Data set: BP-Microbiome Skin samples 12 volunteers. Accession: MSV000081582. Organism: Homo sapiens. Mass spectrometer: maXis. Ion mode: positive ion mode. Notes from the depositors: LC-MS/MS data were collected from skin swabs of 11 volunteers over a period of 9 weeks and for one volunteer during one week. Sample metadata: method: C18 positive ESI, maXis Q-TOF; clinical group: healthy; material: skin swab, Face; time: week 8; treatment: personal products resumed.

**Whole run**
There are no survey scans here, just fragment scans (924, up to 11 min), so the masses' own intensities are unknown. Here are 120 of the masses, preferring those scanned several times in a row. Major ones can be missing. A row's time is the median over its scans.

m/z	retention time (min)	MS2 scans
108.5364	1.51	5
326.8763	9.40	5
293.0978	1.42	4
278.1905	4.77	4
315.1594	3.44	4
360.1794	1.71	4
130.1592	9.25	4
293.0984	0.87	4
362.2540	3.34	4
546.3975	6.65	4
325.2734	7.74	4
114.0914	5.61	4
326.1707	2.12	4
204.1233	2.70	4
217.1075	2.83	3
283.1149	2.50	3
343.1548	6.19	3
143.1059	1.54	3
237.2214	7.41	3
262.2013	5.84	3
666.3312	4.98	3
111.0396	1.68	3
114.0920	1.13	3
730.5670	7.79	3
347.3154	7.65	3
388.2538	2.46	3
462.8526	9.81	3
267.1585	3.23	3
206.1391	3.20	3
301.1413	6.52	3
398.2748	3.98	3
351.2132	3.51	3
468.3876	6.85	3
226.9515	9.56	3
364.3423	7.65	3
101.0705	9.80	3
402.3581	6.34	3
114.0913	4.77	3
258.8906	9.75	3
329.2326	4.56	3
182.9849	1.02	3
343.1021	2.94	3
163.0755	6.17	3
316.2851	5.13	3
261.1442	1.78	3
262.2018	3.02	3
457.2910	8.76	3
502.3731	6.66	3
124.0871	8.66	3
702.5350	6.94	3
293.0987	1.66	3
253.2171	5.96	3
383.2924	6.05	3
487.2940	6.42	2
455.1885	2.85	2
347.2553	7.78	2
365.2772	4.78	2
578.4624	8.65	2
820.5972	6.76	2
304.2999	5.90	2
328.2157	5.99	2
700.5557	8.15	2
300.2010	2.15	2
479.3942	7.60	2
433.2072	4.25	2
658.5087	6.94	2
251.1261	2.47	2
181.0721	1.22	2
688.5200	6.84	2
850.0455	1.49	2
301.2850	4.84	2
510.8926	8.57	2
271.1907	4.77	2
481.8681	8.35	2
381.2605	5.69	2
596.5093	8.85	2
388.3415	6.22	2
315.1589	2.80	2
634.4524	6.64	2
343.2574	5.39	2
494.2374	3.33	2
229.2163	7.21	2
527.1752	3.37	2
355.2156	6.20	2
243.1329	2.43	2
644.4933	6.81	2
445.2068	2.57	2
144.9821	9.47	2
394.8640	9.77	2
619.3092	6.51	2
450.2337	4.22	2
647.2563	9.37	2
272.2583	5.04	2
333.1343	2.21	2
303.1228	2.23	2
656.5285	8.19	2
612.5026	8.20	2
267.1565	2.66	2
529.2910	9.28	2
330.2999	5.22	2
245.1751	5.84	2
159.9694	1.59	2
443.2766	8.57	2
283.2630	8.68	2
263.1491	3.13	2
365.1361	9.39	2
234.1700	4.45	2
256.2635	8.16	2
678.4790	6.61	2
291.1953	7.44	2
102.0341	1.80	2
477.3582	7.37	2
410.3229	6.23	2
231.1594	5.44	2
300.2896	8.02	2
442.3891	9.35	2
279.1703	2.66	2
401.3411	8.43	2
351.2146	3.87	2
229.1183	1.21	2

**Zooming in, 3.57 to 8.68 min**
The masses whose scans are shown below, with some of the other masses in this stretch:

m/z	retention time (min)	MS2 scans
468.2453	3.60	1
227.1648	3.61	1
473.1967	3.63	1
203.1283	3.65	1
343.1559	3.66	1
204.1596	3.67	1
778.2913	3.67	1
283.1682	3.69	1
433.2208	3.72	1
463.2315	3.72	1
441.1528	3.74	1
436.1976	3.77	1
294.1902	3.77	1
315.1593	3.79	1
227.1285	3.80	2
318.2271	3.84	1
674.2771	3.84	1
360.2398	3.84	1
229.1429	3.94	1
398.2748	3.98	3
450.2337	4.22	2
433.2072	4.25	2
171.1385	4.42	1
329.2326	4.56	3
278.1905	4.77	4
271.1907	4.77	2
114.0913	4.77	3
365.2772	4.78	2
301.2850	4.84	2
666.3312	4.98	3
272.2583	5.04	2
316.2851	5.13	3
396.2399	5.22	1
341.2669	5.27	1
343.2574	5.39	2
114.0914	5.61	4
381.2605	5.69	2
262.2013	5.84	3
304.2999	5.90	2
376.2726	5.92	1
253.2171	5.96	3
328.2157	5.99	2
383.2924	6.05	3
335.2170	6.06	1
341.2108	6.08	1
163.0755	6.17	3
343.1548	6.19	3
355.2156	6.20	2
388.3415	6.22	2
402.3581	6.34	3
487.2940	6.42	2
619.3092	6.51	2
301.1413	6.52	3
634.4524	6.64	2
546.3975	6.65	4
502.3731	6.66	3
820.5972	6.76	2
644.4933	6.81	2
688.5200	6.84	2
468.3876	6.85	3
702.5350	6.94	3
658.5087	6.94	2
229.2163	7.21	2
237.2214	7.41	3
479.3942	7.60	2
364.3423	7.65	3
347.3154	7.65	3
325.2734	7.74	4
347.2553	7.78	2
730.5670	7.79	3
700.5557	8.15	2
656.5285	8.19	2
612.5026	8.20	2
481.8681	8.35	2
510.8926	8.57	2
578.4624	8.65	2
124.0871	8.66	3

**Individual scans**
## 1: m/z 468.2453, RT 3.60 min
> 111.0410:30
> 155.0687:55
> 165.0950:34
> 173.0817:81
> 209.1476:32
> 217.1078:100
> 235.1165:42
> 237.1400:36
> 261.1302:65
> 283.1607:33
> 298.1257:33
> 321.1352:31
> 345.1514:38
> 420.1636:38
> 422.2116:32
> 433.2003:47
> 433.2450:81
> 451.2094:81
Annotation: Composition C20H38NO11+; not identified further. A better scan would help confirm this.

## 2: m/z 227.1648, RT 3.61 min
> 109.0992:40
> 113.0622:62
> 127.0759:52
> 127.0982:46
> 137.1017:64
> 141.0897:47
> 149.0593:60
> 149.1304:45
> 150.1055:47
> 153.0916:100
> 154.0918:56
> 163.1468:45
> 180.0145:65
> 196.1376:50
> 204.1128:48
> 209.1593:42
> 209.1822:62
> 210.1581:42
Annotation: Best ion formula, uncertain: C13H23O3+. A better scan would help confirm this. Much of the strong signal is not assigned to this ion.

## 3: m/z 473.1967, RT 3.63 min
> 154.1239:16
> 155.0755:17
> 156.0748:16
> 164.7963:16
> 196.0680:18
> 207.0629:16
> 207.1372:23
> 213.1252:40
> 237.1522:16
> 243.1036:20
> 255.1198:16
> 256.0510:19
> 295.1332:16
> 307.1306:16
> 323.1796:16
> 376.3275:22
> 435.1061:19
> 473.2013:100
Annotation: Best ion formula, uncertain: C20H34NaO11+. This ion alone may not settle the call.

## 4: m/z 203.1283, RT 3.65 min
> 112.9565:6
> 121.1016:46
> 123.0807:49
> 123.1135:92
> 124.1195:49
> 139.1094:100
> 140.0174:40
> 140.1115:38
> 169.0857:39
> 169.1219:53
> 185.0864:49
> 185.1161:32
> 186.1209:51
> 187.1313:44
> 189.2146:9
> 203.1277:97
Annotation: Best ion formula, uncertain: C10H19O4+. Much of the strong signal is not assigned to this ion.

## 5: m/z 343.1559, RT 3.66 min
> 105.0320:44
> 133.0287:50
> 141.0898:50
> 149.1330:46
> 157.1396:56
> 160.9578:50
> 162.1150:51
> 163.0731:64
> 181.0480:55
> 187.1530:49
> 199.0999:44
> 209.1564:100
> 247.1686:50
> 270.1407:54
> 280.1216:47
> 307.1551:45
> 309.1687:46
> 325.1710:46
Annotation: Best ion formula, uncertain: C20H23O5+. A better scan would help confirm this. Much of the strong signal is not assigned to this ion.

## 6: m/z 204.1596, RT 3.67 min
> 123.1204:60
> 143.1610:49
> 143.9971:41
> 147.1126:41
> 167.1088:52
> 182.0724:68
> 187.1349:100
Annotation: Best ion formula, uncertain: C10H22NO3+. Much of the strong signal is not assigned to this ion.

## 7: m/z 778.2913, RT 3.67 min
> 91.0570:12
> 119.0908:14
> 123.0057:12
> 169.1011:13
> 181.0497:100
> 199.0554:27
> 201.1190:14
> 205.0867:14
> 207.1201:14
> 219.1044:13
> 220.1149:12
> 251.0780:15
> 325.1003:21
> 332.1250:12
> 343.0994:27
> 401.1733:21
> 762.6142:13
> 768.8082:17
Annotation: Best ion formula, uncertain: C37H48NO17+. Confidence 0.80.
Fragment ions:
  m/z 401.1733 C26H25O4+
  m/z 205.0867 C12H13O3+
  m/z 181.0497 C9H9O4+
  m/z 169.1011 C13H13+

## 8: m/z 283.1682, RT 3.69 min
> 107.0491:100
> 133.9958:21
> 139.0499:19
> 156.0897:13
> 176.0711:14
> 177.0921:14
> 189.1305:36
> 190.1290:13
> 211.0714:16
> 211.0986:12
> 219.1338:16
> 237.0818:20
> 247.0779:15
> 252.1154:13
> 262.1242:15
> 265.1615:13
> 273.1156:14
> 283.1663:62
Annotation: Best ion formula, uncertain: C19H23O2+. A better scan would help confirm this. Much of the strong signal is not assigned to this ion.

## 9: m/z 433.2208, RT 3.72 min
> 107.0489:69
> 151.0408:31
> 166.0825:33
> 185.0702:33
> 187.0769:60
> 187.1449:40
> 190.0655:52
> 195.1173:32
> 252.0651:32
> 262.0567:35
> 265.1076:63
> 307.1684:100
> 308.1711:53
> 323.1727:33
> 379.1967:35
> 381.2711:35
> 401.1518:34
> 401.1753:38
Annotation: Best ion formula, uncertain: C24H33O7+. A better scan would help confirm this. Much of the strong signal is not assigned to this ion.

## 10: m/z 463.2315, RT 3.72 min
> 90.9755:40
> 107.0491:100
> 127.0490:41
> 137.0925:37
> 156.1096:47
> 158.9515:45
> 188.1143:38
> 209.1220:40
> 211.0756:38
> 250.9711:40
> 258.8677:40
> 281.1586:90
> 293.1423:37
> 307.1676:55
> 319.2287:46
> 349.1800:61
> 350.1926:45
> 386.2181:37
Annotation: Best ion formula, uncertain: C25H35O8+. A better scan would help confirm this. Much of the strong signal is not assigned to this ion.

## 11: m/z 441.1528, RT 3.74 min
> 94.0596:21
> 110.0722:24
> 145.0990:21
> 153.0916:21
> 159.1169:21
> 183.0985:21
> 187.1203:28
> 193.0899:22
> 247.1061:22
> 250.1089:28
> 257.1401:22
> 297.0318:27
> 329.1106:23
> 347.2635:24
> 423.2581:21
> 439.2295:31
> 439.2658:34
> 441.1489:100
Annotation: Composition C22H26NaO8+; not identified further. This ion alone may not settle the call. Much of the strong signal is not assigned to this ion.

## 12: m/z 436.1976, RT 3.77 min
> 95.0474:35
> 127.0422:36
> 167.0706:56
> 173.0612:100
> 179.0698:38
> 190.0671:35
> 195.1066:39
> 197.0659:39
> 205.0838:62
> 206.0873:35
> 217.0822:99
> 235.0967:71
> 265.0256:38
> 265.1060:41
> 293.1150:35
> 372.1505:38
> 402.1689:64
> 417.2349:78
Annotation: Best ion formula, uncertain: C22H30NO8+.

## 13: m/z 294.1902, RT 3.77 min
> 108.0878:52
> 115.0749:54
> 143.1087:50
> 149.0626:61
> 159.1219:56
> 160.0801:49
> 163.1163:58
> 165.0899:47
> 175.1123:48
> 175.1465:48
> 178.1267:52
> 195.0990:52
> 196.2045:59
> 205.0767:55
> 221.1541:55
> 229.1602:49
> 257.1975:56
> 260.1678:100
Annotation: Formula: undetermined. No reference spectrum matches.

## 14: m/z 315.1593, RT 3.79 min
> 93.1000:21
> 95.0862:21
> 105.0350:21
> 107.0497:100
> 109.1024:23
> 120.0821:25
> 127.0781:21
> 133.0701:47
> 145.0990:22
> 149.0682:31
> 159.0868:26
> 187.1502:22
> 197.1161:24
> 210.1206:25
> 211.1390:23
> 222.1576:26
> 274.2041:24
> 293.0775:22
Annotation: Small ions: 109.1024 C8H13+, 95.0862 C7H11+. Formula: undetermined. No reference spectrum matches.

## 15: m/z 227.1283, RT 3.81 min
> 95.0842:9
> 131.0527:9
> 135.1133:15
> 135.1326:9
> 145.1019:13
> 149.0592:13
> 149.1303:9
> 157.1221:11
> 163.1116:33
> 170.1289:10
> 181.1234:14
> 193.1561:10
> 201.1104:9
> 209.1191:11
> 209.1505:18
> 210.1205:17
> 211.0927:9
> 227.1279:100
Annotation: Composition C12H19O4+; not identified further.

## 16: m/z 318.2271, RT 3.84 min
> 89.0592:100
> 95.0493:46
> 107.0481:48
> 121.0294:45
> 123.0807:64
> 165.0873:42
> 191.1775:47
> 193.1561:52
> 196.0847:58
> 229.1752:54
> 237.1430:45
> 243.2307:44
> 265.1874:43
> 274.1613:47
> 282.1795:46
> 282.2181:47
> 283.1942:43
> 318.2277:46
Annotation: Best ion formula, uncertain: C16H32NO5+. This ion alone may not settle the call.

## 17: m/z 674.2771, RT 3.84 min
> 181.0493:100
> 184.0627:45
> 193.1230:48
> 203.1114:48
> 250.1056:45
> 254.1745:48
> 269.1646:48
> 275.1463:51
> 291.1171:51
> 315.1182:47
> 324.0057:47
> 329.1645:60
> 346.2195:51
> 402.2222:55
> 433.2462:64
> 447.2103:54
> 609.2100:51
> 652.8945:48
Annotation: Best ion formula, uncertain: C34H44NO13+. A better scan would help confirm this. Confidence 0.79.
Fragment ions:
  m/z 346.2195 C17H32NO6+
  m/z 315.1182 C25H15+
  m/z 291.1171 C23H15+
  m/z 275.1463 C13H23O6+
  m/z 254.1745 C14H24NO3+
  m/z 250.1056 C13H16NO4+
  m/z 193.1230 C12H17O2+
  m/z 181.0493 C9H9O4+

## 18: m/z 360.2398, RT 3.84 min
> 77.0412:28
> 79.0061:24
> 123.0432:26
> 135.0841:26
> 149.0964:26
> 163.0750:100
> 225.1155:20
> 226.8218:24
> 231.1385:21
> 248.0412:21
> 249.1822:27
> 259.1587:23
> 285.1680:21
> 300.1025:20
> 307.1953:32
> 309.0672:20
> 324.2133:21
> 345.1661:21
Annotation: Formula: undetermined. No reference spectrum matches.

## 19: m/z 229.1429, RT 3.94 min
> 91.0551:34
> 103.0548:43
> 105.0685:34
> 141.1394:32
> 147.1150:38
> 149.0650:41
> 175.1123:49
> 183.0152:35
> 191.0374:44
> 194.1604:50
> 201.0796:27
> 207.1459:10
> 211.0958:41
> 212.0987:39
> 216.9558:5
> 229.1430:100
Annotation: Best ion formula, uncertain: C12H21O4+. This spectrum alone may not be enough to confirm it. Much of the strong signal is not assigned to this ion.

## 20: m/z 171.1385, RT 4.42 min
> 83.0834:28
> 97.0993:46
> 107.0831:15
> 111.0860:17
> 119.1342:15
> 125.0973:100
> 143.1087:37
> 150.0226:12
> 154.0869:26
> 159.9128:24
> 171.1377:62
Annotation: Composition C10H19O2+; not identified further. A better scan would help confirm this.

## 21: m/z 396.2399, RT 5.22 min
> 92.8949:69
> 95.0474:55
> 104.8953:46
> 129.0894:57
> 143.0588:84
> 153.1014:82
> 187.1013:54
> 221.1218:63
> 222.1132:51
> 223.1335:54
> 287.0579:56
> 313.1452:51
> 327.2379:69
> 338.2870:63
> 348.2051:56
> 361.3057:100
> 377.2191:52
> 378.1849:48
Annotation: Formula: undetermined. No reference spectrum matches.

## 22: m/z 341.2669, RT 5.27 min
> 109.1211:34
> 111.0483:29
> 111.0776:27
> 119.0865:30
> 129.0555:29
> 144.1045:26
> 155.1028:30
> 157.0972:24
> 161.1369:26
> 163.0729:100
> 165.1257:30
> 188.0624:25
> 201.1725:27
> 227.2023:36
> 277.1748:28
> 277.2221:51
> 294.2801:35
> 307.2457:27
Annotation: Small ions: 119.0865 C9H11+. Formula: undetermined. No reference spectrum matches.

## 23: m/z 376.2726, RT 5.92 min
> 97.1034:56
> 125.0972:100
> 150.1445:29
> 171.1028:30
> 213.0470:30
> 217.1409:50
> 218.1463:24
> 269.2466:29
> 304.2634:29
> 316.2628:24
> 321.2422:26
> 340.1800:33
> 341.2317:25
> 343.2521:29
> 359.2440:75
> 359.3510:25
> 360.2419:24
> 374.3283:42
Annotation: Mass differences fit NH3 to 359.2440. Small ions: 125.0972 C8H13O+. Formula: undetermined. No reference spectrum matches.

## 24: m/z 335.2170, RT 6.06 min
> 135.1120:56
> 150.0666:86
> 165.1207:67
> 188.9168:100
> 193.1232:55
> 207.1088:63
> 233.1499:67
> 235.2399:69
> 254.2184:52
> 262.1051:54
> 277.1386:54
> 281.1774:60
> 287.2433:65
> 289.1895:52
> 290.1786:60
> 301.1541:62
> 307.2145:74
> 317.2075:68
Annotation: Mass differences fit H2O to 317.2075. Small ions: 135.1120 C5H15N2O2+. Formula: undetermined. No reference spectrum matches.

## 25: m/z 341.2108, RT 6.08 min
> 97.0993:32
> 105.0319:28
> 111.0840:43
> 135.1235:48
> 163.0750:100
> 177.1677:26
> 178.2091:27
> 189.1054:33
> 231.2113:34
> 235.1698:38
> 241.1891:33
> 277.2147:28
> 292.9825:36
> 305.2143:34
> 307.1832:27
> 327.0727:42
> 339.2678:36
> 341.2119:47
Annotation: Best ion formula, uncertain: C22H29O3+. A better scan would help confirm this. Much of the strong signal is not assigned to this ion.

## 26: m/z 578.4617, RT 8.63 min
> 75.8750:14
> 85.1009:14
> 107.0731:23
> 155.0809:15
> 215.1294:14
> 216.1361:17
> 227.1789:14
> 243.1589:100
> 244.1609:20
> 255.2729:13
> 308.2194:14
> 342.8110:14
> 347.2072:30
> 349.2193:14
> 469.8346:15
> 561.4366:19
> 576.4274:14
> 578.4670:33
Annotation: Mass differences fit NH3 to 561.4366. Small ions: 85.1009 C6H13+. Formula: undetermined. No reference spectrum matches.

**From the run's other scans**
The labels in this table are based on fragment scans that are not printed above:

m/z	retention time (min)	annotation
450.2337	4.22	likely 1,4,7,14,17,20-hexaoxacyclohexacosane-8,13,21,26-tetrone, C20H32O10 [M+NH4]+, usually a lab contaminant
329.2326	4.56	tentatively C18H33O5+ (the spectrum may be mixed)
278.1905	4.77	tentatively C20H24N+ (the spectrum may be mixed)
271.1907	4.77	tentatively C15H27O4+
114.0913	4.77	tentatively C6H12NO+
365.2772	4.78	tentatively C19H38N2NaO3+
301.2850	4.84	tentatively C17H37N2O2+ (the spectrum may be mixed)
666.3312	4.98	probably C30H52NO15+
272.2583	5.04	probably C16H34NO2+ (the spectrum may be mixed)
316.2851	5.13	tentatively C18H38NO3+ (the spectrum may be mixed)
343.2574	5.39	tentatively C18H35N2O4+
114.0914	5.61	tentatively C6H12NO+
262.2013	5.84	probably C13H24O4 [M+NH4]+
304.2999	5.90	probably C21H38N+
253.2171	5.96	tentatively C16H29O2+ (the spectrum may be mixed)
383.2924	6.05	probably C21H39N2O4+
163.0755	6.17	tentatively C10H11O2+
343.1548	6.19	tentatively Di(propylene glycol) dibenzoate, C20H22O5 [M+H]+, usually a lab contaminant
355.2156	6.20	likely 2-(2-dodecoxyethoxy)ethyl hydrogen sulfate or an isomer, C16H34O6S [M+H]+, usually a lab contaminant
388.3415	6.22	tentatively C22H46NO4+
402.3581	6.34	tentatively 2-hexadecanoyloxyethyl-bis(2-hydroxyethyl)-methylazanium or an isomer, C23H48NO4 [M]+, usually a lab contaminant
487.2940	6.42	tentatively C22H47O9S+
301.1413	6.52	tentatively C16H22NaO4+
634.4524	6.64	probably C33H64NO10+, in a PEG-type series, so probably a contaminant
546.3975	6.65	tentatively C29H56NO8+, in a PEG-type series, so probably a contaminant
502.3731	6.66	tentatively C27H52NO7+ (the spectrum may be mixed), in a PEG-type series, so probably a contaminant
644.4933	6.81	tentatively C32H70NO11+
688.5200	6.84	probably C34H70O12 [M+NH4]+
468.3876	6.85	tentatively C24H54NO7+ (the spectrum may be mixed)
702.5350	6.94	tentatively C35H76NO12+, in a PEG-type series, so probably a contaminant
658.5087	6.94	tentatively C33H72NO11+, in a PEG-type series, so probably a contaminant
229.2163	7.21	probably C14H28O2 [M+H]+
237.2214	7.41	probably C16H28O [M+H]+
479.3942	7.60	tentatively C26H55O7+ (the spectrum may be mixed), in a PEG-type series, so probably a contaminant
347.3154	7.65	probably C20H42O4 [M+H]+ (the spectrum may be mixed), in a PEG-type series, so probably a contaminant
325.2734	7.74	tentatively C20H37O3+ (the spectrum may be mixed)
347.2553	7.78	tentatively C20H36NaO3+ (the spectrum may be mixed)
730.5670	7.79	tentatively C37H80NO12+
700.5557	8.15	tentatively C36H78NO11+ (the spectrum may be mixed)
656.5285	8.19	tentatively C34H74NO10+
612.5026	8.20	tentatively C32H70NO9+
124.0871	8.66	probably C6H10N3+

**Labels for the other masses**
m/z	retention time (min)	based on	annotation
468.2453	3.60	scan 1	probably C20H38NO11+
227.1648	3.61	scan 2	tentatively C13H23O3+ (the spectrum may be mixed)
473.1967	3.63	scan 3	tentatively C20H34NaO11+
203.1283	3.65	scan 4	tentatively C10H19O4+ (the spectrum may be mixed)
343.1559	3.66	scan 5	tentatively C20H23O5+ (the spectrum may be mixed)
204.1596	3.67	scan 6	tentatively C10H22NO3+ (the spectrum may be mixed)
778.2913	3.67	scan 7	tentatively C37H48NO17+
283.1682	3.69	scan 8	tentatively C19H23O2+ (the spectrum may be mixed)
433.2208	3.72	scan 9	tentatively C24H33O7+ (the spectrum may be mixed)
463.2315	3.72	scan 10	tentatively C25H35O8+ (the spectrum may be mixed)
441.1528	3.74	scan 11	probably C22H26NaO8+ (the spectrum may be mixed)
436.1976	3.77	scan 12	tentatively C22H30NO8+
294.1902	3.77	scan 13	unlabelled
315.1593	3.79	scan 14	unlabelled
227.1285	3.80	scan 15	probably C12H19O4+
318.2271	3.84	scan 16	tentatively C16H32NO5+
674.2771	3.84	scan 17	tentatively C34H44NO13+
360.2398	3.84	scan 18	unlabelled
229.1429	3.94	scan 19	tentatively C12H21O4+ (the spectrum may be mixed)
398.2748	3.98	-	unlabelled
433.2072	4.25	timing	probably [M+H]+ of the molecule that gives 450.2337 (C20H32O10), usually a lab contaminant
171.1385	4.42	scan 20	probably C10H19O2+
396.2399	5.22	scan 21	unlabelled
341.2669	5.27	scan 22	unlabelled
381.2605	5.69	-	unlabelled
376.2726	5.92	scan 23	unlabelled
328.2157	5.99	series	probably an ethoxylated polymer, in a series with steps of C2H4O
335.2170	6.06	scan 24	unlabelled
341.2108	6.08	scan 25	tentatively C22H29O3+ (the spectrum may be mixed)
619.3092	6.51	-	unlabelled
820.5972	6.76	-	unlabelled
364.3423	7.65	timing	probably [M+NH4]+ of the molecule that gives 347.3154 (C20H42O4), in a PEG-type series, so probably a contaminant
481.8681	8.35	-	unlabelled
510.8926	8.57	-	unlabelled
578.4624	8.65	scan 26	unlabelled

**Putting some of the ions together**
- At 4.22 min, 2 masses probably come from one molecule, likely 1,4,7,14,17,20-hexaoxacyclohexacosane-8,13,21,26-tetrone (C20H32O10), usually a lab contaminant: 450.2337 [M+NH4]+ and 433.2072 [M+H]+.
- At 7.65 min, 2 masses probably come from one molecule, C20H42O4, in a PEG-type series, so probably a contaminant: 347.3154 [M+H]+ and 364.3423 [M+NH4]+.